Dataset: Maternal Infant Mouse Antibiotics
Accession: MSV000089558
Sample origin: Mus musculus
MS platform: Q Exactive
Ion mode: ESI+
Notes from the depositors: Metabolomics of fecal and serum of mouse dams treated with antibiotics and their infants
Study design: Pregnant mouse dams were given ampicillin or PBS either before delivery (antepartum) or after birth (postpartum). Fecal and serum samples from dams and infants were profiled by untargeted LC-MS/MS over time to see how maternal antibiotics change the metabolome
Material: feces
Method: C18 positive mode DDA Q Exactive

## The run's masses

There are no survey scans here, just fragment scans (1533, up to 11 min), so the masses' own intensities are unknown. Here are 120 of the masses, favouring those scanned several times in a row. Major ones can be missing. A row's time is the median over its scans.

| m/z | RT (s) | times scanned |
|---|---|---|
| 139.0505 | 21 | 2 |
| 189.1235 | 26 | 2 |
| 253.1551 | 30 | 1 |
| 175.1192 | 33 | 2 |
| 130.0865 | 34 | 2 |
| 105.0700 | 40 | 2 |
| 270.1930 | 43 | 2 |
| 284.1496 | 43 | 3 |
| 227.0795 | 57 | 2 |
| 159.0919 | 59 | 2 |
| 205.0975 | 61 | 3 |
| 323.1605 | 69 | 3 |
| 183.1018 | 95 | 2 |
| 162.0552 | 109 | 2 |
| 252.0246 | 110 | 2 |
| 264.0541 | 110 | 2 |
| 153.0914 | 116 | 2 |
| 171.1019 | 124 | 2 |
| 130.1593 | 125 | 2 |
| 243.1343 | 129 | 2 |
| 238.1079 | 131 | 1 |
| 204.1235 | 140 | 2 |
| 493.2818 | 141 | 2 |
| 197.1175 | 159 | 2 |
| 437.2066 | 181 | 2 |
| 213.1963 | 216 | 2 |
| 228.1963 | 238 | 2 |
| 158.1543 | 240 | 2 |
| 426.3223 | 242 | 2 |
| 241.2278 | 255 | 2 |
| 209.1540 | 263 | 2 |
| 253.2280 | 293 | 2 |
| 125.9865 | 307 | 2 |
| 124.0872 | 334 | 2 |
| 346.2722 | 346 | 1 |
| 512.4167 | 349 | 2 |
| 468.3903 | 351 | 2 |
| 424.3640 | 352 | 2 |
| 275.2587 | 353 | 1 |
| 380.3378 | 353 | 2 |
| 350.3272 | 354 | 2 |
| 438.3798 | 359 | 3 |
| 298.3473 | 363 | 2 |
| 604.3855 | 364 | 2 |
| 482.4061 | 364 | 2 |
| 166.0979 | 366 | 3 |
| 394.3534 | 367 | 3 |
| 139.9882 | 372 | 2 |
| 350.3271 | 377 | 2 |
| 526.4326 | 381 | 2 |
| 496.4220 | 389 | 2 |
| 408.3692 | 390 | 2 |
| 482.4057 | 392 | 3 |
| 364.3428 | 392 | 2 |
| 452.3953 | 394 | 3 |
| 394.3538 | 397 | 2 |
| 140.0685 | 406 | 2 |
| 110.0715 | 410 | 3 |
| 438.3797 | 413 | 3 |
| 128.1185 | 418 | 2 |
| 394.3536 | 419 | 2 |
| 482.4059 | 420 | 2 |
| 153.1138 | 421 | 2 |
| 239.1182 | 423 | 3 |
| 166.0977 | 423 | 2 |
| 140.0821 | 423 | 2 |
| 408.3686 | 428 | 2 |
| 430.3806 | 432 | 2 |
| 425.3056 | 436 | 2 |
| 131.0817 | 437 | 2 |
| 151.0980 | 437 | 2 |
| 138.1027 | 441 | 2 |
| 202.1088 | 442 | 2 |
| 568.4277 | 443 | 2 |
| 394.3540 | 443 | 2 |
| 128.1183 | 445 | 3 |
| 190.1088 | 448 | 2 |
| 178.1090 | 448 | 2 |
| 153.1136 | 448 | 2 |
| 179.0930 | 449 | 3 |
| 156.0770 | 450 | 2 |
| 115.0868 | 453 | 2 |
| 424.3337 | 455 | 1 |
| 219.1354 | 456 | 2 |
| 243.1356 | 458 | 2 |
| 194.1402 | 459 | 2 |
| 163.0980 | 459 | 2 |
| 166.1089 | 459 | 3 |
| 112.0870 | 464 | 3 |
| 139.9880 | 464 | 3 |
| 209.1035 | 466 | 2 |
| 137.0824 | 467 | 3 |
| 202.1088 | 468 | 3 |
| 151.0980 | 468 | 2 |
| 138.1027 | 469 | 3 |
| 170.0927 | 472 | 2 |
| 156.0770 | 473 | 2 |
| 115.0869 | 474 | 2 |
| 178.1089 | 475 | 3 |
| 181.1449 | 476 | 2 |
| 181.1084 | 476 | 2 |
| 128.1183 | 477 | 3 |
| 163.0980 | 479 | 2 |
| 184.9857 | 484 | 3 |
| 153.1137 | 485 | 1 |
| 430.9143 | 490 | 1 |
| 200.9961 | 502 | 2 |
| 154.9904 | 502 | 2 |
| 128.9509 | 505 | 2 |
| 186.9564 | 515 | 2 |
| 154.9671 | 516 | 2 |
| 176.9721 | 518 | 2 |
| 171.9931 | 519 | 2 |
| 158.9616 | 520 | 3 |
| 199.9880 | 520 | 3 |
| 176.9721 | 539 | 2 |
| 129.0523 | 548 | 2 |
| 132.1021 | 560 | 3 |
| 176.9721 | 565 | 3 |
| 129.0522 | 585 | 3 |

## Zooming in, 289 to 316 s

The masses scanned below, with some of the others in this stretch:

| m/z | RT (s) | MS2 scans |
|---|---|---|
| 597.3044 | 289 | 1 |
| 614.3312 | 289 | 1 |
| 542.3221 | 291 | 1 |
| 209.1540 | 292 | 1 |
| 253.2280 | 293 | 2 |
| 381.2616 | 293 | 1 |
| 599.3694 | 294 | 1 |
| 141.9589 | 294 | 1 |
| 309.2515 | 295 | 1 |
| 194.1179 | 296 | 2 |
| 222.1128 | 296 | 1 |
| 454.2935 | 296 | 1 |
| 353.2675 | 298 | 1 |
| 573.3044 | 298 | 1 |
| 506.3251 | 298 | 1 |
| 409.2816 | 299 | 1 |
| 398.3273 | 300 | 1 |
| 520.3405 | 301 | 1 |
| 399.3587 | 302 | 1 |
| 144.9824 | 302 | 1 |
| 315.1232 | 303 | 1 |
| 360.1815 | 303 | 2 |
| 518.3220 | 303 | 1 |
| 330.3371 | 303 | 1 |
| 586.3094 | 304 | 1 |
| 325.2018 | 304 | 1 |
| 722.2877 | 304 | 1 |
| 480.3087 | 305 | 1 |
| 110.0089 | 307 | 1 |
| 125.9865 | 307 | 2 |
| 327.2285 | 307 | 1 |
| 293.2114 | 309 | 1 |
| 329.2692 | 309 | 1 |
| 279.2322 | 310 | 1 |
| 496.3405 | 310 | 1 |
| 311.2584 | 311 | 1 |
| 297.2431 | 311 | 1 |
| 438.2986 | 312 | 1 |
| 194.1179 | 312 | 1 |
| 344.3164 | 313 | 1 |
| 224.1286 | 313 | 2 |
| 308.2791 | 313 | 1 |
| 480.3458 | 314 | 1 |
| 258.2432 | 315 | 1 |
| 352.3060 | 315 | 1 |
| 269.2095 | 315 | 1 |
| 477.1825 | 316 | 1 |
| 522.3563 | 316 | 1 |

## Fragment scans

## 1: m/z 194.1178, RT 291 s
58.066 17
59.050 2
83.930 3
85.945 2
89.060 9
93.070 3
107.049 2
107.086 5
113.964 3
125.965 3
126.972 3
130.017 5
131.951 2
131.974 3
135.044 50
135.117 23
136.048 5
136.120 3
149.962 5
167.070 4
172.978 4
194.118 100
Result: Best ion formula, uncertain: C11H16NO2+.
Peak formulas, by exact mass: 58.066 C3H8N+; 59.050 C3H7O+; 93.070 C7H9+; 107.049 C7H7O+ (C4H9NO lost); 107.086 C8H11+ (C3H5NO2 lost); 135.044 C8H7O2+ (C3H9N lost); 135.117 C10H15+ (CHNO2 lost); 194.118 precursor

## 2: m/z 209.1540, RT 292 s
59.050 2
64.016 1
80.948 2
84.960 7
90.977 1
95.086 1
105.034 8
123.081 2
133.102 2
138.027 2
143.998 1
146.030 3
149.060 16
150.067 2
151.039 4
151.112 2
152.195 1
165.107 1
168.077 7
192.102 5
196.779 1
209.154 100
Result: Best ion formula, uncertain: C13H21O2+. The call may need more than this one scan.

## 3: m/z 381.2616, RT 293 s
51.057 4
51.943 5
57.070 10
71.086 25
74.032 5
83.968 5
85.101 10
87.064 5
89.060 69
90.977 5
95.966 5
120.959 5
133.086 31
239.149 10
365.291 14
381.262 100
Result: Best ion formula, uncertain: C20H38NaO5+. Another ion of the same compound would help confirm this.
Peak formulas, by exact mass: 57.070 C4H9+; 71.086 C5H11+; 85.101 C6H13+; 381.262 precursor

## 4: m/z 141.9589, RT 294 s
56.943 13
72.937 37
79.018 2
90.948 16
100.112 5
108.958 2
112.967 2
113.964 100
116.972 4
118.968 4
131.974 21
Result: Likely inorganic or metal-containing ion.

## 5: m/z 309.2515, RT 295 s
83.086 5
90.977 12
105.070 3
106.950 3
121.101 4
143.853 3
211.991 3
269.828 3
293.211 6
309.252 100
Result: Best ion formula, uncertain: C16H34N2NaO2+. Another ion of the same compound would help confirm this.

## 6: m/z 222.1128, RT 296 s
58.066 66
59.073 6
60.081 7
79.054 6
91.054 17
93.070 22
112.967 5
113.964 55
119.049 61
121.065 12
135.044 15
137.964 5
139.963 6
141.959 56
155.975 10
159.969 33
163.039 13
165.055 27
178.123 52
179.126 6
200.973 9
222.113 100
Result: Best ion formula, uncertain: C12H16NO3+.
Peak formulas, by exact mass: 58.066 C3H8N+; 60.081 C3H10N+; 79.054 C6H7+; 91.054 C7H7+; 93.070 C7H9+; 119.049 C8H7O+; 121.065 C8H9O+; 135.044 C8H7O2+ (C4H9NO lost); 163.039 C9H7O3+ (C3H9N lost); 165.055 C9H9O3+ (C3H7N lost); 178.123 C11H16NO+ (CO2 lost); 222.113 precursor

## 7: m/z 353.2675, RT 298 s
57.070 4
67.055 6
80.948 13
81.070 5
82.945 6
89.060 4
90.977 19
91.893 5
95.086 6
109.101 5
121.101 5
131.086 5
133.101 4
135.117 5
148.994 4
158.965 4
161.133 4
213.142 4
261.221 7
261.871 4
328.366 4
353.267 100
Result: Best ion formula, uncertain: C19H38NaO4+. This scan alone may not settle the call.

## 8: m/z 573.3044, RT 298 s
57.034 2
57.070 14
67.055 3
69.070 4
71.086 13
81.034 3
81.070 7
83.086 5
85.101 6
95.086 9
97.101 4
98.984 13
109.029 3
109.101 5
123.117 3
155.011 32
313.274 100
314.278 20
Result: Probably LPI 16:0, C25H49O12P, as [M+H]+.
Peak formulas, by exact mass: 57.070 C4H9+; 71.086 C5H11+; 81.070 C6H9+; 83.086 C6H11+; 85.101 C6H13+; 95.086 C7H11+; 98.984 H4O4P+; 109.101 C8H13+; 155.011 C3H8O5P+; 313.274 C19H37O3+

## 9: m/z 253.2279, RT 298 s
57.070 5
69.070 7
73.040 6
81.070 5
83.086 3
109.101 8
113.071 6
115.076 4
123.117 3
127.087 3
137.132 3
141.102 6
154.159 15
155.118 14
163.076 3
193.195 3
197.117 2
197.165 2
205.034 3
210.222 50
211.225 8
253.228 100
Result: Best ion formula, uncertain: C15H29N2O+.
Peak formulas, by exact mass: 57.070 C4H9+; 69.070 C5H9+; 73.040 C2H5N2O+; 81.070 C6H9+; 83.086 C6H11+; 109.101 C8H13+; 113.071 C5H9N2O+; 123.117 C9H15+; 127.087 C6H11N2O+; 137.132 C10H17+; 141.102 C7H13N2O+; 154.159 C10H20N+ (C5H9NO lost); 155.118 C8H15N2O+ (C7H14 lost); 193.195 C14H25+ (CH4N2O lost); 197.165 C11H21N2O+ (C4H8 lost); 210.222 C14H28N+ (HNCO lost); 253.228 precursor

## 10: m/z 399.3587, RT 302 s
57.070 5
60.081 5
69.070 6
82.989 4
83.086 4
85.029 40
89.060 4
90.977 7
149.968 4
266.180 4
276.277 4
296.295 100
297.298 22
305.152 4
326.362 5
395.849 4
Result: Likely formula C23H46N2O3 ([M+H]+, ion C23H47N2O3+). Class: Carboxylic acids and derivatives.
Ranked candidates for C23H46N2O3 [M+H]+: pendecamaine, CCCCCCCCCCCCCCCC(=O)NCCC[N+](C)(C)CC(=O)[O-] (32%); not listed (68%)
Peak formulas, by exact mass: 57.070 C4H9+; 60.081 C3H10N+; 69.070 C5H9+; 83.086 C6H11+; 85.029 C4H5O2+; 296.295 C19H38NO+

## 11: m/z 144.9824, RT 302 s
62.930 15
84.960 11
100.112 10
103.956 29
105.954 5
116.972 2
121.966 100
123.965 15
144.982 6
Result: Likely inorganic or metal-containing ion.

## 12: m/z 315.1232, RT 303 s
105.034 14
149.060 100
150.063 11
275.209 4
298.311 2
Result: Likely Diethylene glycol dibenzoate, O=C(OCCOCCOC(=O)c1ccccc1)c1ccccc1 (C18H18O5, [M+H]+).
Ranked candidates for C18H18O5 [M+H]+: Diethylene glycol dibenzoate, O=C(OCCOCCOC(=O)c1ccccc1)c1ccccc1 (84%); not listed (16%)
Peak formulas, by exact mass: 105.034 C7H5O+ benzoyl; 149.060 C9H9O2+

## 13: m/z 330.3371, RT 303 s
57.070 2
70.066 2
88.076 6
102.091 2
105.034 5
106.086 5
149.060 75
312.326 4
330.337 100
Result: Likely formula C20H40O2 ([M+NH4]+, ion C20H44NO2+).

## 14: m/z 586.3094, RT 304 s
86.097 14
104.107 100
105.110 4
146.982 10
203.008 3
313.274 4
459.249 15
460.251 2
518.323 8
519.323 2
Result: Low-mass fragments fit 104.107 C5H14NO+, 86.097 C5H12N+.

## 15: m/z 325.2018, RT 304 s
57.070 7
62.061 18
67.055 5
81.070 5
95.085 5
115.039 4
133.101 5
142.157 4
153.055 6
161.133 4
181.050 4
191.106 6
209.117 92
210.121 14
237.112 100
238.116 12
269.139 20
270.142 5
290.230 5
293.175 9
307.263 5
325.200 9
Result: Likely formula C18H28O5 ([M+H]+, ion C18H29O5+).
Peak formulas, by exact mass: 57.070 C4H9+; 67.055 C5H7+; 81.070 C6H9+; 95.085 C7H11+; 115.039 C5H7O3+; 133.101 C10H13+; 153.055 C8H9O3+; 161.133 C12H17+; 181.050 C9H9O4+; 191.106 C12H15O2+; 209.117 C12H17O3+; 237.112 C13H17O4+ (C5H12O lost); 269.139 C14H21O5+ (C4H8 lost); 293.175 C17H25O4+ (CH4O lost); 325.200 precursor

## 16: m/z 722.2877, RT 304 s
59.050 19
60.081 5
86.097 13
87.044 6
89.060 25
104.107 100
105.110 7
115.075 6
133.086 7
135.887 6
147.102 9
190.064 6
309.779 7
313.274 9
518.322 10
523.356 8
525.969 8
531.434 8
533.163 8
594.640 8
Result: Best ion formula, uncertain: C31H48NO18+.
Ranked candidates for C31H47NO18 [M+H]+: CC(=O)OCC1OC(OCC2OC(OCCCCCN)C(OC(C)=O)C(OC(C)=O)C2OC(C)=O)C(OC(C)=O)C(OC(C)=O)C1OC(C)=O (10%); not listed (90%)
Peak formulas, by exact mass: 59.050 C3H7O+; 60.081 C3H10N+; 86.097 C5H12N+; 87.044 C4H7O2+; 89.060 C4H9O2+; 104.107 C5H14NO+; 115.075 C6H11O2+; 133.086 C6H13O3+; 147.102 C7H15O3+; 313.274 C19H37O3+

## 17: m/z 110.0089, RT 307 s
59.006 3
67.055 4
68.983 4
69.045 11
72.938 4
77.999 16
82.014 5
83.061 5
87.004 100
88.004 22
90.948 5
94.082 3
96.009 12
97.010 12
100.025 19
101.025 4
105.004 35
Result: Likely magnesium adduct ion: MgC3H4NO2+.

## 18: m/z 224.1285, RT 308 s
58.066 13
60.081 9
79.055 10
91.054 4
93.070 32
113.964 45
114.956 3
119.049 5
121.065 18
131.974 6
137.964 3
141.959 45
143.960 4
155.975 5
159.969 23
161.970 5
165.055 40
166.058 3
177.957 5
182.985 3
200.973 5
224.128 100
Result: Composition C12H18NO3+; not identified further.

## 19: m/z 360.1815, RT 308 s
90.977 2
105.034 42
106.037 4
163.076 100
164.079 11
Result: [M+NH4]+ of C20H22O5; best candidate, uncertain: Di(propylene glycol) dibenzoate, CC(COCC(C)OC(=O)c1ccccc1)OC(=O)c1ccccc1.
Ranked candidates for C20H22O5 [M+NH4]+: Di(propylene glycol) dibenzoate, CC(COCC(C)OC(=O)c1ccccc1)OC(=O)c1ccccc1 (63%); 2-(2-benzoyloxypropoxy)propyl benzoate, CC(COC(=O)c1ccccc1)OCC(C)OC(=O)c1ccccc1 (14%); 2-(1-benzoyloxypropan-2-yloxy)propyl benzoate, CC(COC(=O)c1ccccc1)OC(C)COC(=O)c1ccccc1 (6%); 3-(3-benzoyloxypropoxy)propyl benzoate, O=C(OCCCOCCCOC(=O)c1ccccc1)c1ccccc1 (4%); not listed (13%)
Peak formulas, by exact mass: 105.034 C7H5O+; 163.076 C10H11O2+

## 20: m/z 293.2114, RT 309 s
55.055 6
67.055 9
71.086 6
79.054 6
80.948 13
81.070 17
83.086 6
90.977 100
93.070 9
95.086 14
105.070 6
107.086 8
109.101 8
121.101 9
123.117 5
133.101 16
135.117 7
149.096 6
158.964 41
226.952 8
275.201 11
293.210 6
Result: Composition C18H29O3+; not identified further. Some main peaks are unassigned, so the spectrum may be mixed.

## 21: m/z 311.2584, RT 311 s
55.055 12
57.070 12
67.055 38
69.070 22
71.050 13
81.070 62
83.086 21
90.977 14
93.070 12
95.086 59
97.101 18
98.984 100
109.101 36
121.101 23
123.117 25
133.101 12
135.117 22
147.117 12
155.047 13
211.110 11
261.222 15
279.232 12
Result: Composition C19H35O3+; not identified further.
Peak formulas, by exact mass: 55.055 C4H7+; 57.070 C4H9+; 67.055 C5H7+; 69.070 C5H9+; 71.050 C4H7O+; 81.070 C6H9+; 83.086 C6H11+; 93.070 C7H9+; 95.086 C7H11+; 97.101 C7H13+; 109.101 C8H13+; 121.101 C9H13+; 123.117 C9H15+; 133.101 C10H13+; 135.117 C10H15+; 147.117 C11H15+; 261.222 C18H29O+; 279.232 C18H31O2+ (CH4O lost)

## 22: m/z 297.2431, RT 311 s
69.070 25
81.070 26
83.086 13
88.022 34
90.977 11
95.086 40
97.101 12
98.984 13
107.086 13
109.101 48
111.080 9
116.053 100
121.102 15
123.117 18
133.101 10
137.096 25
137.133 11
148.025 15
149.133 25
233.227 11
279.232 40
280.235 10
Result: Composition C18H33O3+; not identified further.
Peak formulas, by exact mass: 69.070 C5H9+; 81.070 C6H9+; 83.086 C6H11+; 95.086 C7H11+; 97.101 C7H13+; 107.086 C8H11+; 109.101 C8H13+; 111.080 C7H11O+; 121.102 C9H13+; 123.117 C9H15+; 133.101 C10H13+; 137.096 C9H13O+; 137.133 C10H17+; 149.133 C11H17+; 233.227 C17H29+ (CH2O2 + H2O lost); 279.232 C18H31O2+ (H2O lost)

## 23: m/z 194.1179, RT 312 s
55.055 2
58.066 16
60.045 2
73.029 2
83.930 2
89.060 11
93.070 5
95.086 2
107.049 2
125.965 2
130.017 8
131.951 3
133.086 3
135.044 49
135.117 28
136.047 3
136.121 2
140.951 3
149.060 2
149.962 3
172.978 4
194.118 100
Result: Best ion formula, uncertain: C11H16NO2+.
Peak formulas, by exact mass: 55.055 C4H7+; 58.066 C3H8N+; 60.045 C2H6NO+; 73.029 C3H5O2+; 93.070 C7H9+; 95.086 C7H11+ (C4H5NO2 lost); 107.049 C7H7O+ (C4H9NO lost); 135.044 C8H7O2+ (C3H9N lost); 135.117 C10H15+ (CHNO2 lost); 149.060 C9H9O2+ (C2H7N lost); 194.118 precursor

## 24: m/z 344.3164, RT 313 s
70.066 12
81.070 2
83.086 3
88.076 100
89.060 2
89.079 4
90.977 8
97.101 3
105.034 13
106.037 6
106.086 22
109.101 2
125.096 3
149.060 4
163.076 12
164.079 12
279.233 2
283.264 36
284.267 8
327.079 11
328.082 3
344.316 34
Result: [M+H]+ of C20H41NO3; a weak lead is N,N-bis(2-hydroxyethyl)hexadecanamide, CCCCCCCCCCCCCCCC(=O)N(CCO)CCO or something close to it.
Peak formulas, by exact mass: 70.066 C4H8N+; 88.076 C4H10NO+; 106.086 C4H12NO2+; 283.264 C18H35O2+ (C2H7NO lost); 344.316 precursor

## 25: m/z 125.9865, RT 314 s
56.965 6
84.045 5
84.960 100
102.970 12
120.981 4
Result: Likely calcium adduct ion: CaC3H4NO2+.

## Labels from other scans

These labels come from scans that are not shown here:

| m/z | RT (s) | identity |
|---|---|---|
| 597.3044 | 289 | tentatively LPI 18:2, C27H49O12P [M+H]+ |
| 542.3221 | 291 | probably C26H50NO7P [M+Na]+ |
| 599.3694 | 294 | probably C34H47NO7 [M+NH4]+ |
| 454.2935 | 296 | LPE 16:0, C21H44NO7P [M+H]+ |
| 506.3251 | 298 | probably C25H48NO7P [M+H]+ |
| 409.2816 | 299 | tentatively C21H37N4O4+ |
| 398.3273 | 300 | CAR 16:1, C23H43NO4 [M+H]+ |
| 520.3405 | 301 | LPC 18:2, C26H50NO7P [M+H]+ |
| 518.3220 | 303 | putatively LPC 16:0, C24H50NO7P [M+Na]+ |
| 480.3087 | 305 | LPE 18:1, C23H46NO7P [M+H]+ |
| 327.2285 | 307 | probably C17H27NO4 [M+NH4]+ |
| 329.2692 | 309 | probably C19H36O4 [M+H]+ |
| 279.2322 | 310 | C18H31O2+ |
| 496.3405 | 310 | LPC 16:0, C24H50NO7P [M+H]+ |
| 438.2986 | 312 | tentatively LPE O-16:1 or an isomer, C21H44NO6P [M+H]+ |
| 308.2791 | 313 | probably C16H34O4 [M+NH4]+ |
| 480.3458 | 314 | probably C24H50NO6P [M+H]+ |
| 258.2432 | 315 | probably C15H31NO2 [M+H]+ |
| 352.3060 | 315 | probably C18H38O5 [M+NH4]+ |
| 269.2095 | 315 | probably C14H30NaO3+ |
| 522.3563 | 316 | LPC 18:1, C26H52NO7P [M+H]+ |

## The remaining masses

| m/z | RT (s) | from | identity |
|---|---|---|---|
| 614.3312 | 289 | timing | probably [M+NH4]+ of the molecule that gives 597.3044 (tentatively LPI 18:2) |
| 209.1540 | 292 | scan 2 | tentatively C13H21O2+ |
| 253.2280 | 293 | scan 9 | tentatively C15H29N2O+ |
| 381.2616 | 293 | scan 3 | tentatively C20H38NaO5+ |
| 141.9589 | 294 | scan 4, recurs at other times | probably an inorganic or metal-containing ion (perhaps background, or a peak's tail) |
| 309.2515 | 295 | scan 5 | tentatively C16H34N2NaO2+ |
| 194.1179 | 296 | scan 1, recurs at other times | tentatively C11H16NO2+ (perhaps background, or a peak's tail) |
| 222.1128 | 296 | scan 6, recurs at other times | tentatively C12H16NO3+ (perhaps background, or a peak's tail) |
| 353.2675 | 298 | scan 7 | tentatively C19H38NaO4+ |
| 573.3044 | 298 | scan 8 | likely LPI 16:0, C25H49O12P [M+H]+ |
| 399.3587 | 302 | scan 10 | probably C23H46N2O3 [M+H]+ |
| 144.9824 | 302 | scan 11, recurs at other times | probably an inorganic or metal-containing ion (perhaps background, or a peak's tail) |
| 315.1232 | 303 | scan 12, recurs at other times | likely Diethylene glycol dibenzoate, C18H18O5 [M+H]+, usually a lab contaminant (perhaps background, or a peak's tail) |
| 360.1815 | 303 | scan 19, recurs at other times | tentatively Di(propylene glycol) dibenzoate, C20H22O5 [M+NH4]+, usually a lab contaminant (perhaps background, or a peak's tail) |
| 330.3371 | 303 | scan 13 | probably C20H40O2 [M+NH4]+ |
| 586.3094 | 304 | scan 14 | no label |
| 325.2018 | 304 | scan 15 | probably C18H28O5 [M+H]+ |
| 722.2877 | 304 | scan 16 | tentatively C31H48NO18+ |
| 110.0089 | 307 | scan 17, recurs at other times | probably a magnesium adduct ion (perhaps background, or a peak's tail) |
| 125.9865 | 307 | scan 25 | probably a calcium adduct ion |
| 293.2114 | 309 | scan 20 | probably C18H29O3+ (the spectrum may be mixed) |
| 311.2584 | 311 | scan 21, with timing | probably [M+H-H2O]+ of the molecule that gives 329.2692 (C19H36O4) |
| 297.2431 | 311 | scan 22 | C18H33O3+ |
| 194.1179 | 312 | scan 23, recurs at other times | tentatively C11H16NO2+ (perhaps background, or a peak's tail) |
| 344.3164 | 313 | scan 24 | tentatively N,N-bis(2-hydroxyethyl)hexadecanamide or an isomer, C20H41NO3 [M+H]+, usually a lab contaminant |
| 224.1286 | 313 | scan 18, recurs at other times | probably C12H18NO3+ (perhaps background, or a peak's tail) |
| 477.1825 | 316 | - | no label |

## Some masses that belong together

- At 289 s, 2 masses probably come from one molecule, tentatively LPI 18:2 (C27H49O12P): 597.3044 [M+H]+ and 614.3312 [M+NH4]+.
- At 309 s, 2 masses probably come from one molecule, C19H36O4: 329.2692 [M+H]+ and 311.2584 [M+H-H2O]+.